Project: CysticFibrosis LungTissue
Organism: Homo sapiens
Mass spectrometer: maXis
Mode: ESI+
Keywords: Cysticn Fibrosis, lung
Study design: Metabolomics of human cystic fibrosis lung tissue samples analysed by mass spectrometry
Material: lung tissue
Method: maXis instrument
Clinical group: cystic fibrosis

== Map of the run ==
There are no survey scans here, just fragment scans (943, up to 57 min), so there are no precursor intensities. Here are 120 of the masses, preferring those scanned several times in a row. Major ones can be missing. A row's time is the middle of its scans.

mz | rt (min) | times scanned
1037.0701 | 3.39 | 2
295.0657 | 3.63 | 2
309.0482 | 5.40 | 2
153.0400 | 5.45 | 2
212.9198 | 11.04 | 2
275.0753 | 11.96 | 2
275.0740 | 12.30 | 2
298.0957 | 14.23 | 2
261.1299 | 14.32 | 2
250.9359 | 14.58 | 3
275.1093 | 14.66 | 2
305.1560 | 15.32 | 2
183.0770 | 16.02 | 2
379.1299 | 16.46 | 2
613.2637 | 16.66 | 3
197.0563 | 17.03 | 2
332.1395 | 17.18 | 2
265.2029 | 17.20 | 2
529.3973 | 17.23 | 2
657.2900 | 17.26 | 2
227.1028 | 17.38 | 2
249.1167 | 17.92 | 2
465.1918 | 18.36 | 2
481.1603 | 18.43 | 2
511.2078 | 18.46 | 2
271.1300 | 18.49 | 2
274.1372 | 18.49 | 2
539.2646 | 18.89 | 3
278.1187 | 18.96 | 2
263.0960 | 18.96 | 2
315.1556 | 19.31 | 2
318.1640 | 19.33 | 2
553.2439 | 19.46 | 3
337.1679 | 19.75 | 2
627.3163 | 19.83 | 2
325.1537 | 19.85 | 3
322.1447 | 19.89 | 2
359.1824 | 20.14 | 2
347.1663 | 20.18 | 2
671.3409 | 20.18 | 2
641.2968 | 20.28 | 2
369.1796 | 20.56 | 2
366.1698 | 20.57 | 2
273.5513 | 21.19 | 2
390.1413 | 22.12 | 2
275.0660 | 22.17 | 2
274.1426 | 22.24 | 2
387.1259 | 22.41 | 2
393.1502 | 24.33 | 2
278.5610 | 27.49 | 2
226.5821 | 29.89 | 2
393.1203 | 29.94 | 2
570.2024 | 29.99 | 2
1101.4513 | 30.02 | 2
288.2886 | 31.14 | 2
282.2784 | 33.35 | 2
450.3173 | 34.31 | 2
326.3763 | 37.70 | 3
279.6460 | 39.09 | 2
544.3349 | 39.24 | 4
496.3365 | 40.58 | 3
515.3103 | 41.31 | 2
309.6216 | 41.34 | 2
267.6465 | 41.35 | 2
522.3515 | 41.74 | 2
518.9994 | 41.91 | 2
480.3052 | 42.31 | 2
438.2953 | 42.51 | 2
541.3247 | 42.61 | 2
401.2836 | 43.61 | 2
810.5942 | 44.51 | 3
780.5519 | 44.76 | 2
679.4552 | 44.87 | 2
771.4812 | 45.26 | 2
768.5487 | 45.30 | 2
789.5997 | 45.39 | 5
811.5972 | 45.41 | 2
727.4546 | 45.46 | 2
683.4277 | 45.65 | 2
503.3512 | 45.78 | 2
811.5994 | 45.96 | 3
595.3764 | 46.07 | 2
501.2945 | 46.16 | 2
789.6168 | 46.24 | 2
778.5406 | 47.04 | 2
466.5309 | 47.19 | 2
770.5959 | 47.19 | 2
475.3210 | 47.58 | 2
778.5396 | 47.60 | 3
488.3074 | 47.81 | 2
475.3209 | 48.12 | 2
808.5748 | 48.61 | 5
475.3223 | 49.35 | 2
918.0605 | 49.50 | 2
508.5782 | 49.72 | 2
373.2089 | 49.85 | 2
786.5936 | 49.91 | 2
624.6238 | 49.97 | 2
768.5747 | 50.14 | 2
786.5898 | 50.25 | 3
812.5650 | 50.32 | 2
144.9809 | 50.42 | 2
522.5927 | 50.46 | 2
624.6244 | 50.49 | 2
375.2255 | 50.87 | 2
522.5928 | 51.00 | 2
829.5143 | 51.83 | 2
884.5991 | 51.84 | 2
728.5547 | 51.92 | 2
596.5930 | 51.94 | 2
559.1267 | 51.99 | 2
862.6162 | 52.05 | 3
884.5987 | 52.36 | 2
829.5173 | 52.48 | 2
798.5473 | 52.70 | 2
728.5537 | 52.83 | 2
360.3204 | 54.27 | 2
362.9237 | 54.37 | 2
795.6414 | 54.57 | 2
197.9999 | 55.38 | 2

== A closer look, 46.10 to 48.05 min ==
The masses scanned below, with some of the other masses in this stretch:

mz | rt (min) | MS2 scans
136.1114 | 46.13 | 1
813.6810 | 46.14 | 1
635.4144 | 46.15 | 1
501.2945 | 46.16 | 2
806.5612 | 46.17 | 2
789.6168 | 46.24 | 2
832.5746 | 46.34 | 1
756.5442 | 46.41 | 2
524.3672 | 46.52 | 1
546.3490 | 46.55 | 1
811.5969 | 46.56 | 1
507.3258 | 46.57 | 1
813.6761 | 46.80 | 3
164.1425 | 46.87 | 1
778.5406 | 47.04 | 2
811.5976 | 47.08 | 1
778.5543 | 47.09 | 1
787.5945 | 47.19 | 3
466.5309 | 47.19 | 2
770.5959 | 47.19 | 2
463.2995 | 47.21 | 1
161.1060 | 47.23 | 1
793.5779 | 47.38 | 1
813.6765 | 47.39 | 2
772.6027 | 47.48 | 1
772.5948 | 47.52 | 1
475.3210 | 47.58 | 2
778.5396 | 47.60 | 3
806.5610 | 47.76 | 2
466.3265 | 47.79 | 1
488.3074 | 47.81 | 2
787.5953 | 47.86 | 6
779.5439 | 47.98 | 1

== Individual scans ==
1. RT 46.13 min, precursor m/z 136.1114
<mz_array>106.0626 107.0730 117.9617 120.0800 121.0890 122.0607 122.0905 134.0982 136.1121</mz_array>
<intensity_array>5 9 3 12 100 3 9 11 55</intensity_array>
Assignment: Ion formula C9H14N+; adduct and structure open. Confidence 0.92.
Annotated peaks:
m/z 136.1121 C9H14N+ (precursor)
m/z 120.0800 C8H10N+ loss of CH4

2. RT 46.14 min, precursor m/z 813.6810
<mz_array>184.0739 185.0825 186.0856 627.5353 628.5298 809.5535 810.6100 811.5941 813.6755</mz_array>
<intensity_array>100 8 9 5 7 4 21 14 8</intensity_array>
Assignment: Ion C47H94N2O6P+, likely [M+H]+ of C47H93N2O6P; structure open. Confidence 0.92.

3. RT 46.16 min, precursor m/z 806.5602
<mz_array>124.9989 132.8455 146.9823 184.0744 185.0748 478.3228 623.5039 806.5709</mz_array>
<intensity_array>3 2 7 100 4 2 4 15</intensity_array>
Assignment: Ion C46H81NO8P+, likely [M+H]+ of C46H80NO8P; structure open. Confidence 0.92.

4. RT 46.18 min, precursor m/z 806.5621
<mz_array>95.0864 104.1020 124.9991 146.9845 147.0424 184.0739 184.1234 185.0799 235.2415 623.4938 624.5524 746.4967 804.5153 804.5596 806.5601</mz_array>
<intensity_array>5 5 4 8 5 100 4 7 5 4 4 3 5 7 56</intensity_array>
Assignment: Ion C46H81NO8P+, likely [M+H]+ of C46H80NO8P; structure open. Confidence 0.90. Likely class: Glycerophospholipids.
Annotated peaks:
m/z 235.2415 C17H31+
m/z 147.0424 C9H7O2+
m/z 146.9845 C4H4O4P+
m/z 124.9991 C2H6O4P+
m/z 95.0864 C7H11+

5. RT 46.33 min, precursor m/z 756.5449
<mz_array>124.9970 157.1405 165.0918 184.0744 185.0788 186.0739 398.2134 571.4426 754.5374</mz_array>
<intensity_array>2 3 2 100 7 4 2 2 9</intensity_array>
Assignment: Tentatively the lipid PC 34:3 (C42H78NO8P, [M+H]+). A better scan would help confirm this. Confidence 0.60.

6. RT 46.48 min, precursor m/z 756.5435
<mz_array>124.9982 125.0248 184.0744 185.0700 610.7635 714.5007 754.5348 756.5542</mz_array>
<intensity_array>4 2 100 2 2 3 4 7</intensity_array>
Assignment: Ion C42H79NO8P+, likely [M+H]+ of C42H78NO8P; structure open. Confidence 0.97.

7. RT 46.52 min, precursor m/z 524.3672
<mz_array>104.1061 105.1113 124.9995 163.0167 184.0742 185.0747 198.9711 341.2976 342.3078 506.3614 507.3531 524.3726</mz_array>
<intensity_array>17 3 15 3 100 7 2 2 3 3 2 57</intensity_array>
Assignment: Ion formula C26H55NO7P+; adduct and structure open. Confidence 1.00. Likely class: Glycerophospholipids.
Annotated peaks:
m/z 524.3726 C26H55NO7P+ (precursor)
m/z 124.9995 C2H6O4P+
m/z 104.1061 C5H14NO+

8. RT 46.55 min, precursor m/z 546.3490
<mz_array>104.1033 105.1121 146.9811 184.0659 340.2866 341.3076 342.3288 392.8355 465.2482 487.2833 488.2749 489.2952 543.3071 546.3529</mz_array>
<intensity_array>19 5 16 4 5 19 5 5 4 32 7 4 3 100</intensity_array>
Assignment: Tentatively the lipid LPC 18:0 (C26H54NO7P, [M+Na]+). Confidence 0.66.
Annotated peaks:
m/z 546.3529 C26H54NNaO7P+ (precursor)
m/z 489.2952 C23H47NaO7P+ loss of C3H7N
m/z 488.2749 C22H44NNaO7P+ loss of C4H10
m/z 487.2833 C23H45NaO7P+ loss of C3H9N
m/z 341.3076 C21H41O3+
m/z 146.9811 C2H5NaO4P+

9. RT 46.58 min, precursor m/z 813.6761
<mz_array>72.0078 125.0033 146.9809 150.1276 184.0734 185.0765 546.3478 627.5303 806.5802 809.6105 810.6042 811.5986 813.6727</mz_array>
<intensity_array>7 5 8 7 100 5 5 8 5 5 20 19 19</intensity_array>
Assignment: Ion C47H94N2O6P+, likely [M+H]+ of C47H93N2O6P; structure open. Confidence 0.92.
Annotated peaks:
m/z 184.0734 C5H15NO4P+
m/z 150.1276 C10H16N+
m/z 72.0078 C2H2NO2+

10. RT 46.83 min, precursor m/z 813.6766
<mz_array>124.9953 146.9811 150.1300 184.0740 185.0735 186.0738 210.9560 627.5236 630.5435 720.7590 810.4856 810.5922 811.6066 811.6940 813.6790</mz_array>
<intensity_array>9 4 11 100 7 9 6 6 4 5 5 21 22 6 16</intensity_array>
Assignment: Ion C47H94N2O6P+, likely [M+H]+ of C47H93N2O6P; structure open. Confidence 0.92.
Annotated peaks:
m/z 813.6790 C47H94N2O6P+ (precursor)
m/z 627.5236 C36H72N2O4P+ loss of C11H22O2

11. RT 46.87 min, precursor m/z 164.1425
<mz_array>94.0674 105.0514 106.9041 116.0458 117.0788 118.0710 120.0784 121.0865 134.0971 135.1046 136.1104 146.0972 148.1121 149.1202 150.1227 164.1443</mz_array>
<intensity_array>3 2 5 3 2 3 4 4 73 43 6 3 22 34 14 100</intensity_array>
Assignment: Ion C11H18N+, likely [M+H]+ of C11H17N; structure open. Confidence 0.79.
Annotated peaks:
m/z 164.1443 C11H18N+ (precursor)
m/z 148.1121 C10H14N+ loss of CH4
m/z 134.0971 C9H12N+ loss of C2H6

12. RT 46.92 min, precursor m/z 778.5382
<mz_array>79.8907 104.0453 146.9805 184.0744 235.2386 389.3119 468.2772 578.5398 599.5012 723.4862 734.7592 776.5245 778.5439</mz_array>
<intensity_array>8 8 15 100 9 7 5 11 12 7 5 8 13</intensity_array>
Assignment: Ion C44H77NO8P+, likely [M+H]+ of C44H76NO8P; structure open. Confidence 0.74.
Annotated peaks:
m/z 778.5439 C44H77NO8P+ (precursor)
m/z 468.2772 C21H43NO8P+

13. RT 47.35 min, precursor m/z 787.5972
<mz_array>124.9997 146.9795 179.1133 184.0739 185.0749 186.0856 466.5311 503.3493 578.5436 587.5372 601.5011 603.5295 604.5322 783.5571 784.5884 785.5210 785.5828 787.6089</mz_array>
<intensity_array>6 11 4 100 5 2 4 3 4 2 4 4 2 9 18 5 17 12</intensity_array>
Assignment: Ion formula probably C43H84N2O8P+.
Annotated peaks:
m/z 466.5311 C32H68N+

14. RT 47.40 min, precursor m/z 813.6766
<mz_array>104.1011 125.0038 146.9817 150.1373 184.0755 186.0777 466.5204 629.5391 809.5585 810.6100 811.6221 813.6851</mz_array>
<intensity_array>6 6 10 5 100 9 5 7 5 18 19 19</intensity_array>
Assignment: Probably SM 42:2;O2, C47H93N2O6P, as [M+H]+. Confidence 0.80.
Annotated peaks:
m/z 813.6851 C47H94N2O6P+ (precursor)
m/z 629.5391 C36H74N2O4P+ loss of C11H20O2

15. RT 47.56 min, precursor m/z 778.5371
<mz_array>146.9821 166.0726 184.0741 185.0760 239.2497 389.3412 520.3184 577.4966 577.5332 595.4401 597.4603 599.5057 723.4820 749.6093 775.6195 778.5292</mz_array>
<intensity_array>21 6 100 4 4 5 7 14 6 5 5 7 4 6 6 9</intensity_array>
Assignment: Ion C44H77NO8P+, likely [M+H]+ of C44H76NO8P; structure open. Confidence 0.98.
Annotated peaks:
m/z 599.5057 C39H67O4+ loss of C5H10NO4P
m/z 520.3184 C29H47NO5P+
m/z 389.3412 C26H45O2+
m/z 166.0726 C5H12NO5+

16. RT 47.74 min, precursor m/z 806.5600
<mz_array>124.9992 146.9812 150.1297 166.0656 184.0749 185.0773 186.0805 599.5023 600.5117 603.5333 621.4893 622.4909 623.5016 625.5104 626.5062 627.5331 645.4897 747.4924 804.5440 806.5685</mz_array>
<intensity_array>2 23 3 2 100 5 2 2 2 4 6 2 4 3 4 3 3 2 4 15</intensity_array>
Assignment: Ion C46H81NO8P+, likely [M+H]+ of C46H80NO8P; structure open. Confidence 0.91.

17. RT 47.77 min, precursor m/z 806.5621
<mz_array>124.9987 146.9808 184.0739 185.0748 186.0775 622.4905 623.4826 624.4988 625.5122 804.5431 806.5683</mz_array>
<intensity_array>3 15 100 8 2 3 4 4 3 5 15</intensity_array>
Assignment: Ion C46H81NO8P+, likely [M+H]+ of C46H80NO8P; structure open. Confidence 0.92. Likely class: Glycerophospholipids.

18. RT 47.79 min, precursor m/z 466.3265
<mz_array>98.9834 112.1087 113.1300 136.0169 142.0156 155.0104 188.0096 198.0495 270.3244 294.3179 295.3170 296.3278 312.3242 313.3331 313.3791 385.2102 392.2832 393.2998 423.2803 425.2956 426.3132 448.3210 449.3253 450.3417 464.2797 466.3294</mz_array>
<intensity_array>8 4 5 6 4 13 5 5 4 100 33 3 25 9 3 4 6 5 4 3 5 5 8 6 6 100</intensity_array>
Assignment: Ion C23H49NO6P+, likely [M+H]+ of C23H48NO6P; structure open. Confidence 0.94. Likely class: Glycerophospholipids.
Candidates for C23H48NO6P [M+H]+, with the chance of each:
0.09 CCCCCCCCC=CCCCCCCCCNCCOP(=O)(O)OCC(O)CO (in silico)
0.91 none of these
Annotated peaks:
m/z 466.3294 C23H49NO6P+ (precursor)
m/z 448.3210 C23H47NO5P+ loss of H2O
m/z 312.3242 C20H42NO+ loss of C3H7O5P
m/z 294.3179 C20H40N+ loss of C3H9O6P
m/z 155.0104 C3H8O5P+
m/z 98.9834 H4O4P+

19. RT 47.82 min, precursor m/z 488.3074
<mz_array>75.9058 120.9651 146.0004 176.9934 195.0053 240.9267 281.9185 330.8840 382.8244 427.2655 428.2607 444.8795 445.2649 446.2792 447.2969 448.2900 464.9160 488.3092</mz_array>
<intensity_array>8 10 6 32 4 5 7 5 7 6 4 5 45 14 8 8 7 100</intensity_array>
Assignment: Appears at about the same time as scan 18, and together they fit one molecule, C23H48NO6P, as [M+H]+ there and [M+Na]+ here. Probably LPE O-18:1, C23H48NO6P, as [M+Na]+. This ion alone may not settle the call. Confidence 0.90.
Annotated peaks:
m/z 488.3092 C23H48NNaO6P+ (precursor)
m/z 445.2649 C21H43NaO6P+ loss of C2H5N
m/z 146.0004 C4H5NO3P+

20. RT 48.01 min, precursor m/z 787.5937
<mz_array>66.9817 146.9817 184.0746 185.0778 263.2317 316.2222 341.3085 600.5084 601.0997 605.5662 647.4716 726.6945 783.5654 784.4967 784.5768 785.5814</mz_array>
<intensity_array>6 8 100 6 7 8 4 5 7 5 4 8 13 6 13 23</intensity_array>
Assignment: Ion formula probably C43H84N2O8P+.
Annotated peaks:
m/z 600.5084 C35H71NO4P+ loss of C8H13NO4
m/z 263.2317 C13H31N2O3+

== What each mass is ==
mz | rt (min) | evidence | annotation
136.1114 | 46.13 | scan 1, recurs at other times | C9H14N+ (perhaps background, or a peak's tail)
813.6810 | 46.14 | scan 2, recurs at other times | probably C47H93N2O6P [M+H]+ (perhaps background, or a peak's tail)
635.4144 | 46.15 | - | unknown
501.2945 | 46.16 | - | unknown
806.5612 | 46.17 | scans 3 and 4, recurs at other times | probably C46H80NO8P [M+H]+ (perhaps background, or a peak's tail)
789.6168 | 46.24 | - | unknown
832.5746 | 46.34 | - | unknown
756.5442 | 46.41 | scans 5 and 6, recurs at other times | tentatively PC 34:3, C42H78NO8P [M+H]+ (perhaps background, or a peak's tail)
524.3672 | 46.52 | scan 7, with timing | probably [M+H]+ of the molecule that gives 546.3490 (tentatively LPC 18:0)
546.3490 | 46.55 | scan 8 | tentatively LPC 18:0, C26H54NO7P [M+Na]+
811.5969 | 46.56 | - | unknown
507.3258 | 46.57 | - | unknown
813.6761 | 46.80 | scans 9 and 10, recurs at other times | probably C47H93N2O6P [M+H]+ (perhaps background, or a peak's tail)
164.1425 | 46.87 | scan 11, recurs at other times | probably C11H17N [M+H]+ (perhaps background, or a peak's tail)
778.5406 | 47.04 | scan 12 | probably C44H76NO8P [M+H]+
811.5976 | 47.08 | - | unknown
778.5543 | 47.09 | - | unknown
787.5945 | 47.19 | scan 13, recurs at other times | tentatively C43H84N2O8P+ (perhaps background, or a peak's tail)
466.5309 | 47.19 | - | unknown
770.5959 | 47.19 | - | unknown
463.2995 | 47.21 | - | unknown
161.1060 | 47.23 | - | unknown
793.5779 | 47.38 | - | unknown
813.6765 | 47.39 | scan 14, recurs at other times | likely SM 42:2;O2, C47H93N2O6P [M+H]+ (perhaps background, or a peak's tail)
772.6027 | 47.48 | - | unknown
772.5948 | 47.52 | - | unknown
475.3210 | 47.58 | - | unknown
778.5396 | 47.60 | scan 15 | probably C44H76NO8P [M+H]+
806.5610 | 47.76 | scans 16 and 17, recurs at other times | probably C46H80NO8P [M+H]+ (perhaps background, or a peak's tail)
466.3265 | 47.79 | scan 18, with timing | probably [M+H]+ of the molecule that gives 488.3074 (likely LPE O-18:1)
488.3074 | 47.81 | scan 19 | likely LPE O-18:1, C23H48NO6P [M+Na]+
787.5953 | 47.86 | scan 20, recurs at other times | tentatively C43H84N2O8P+ (perhaps background, or a peak's tail)
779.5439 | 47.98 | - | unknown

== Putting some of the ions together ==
- At 46.55 min, 2 masses probably come from one molecule, tentatively LPC 18:0 (C26H54NO7P): 546.3490 [M+Na]+ and 524.3672 [M+H]+.
- At 47.81 min, 2 masses probably come from one molecule, likely LPE O-18:1 (C23H48NO6P): 488.3074 [M+Na]+ and 466.3265 [M+H]+.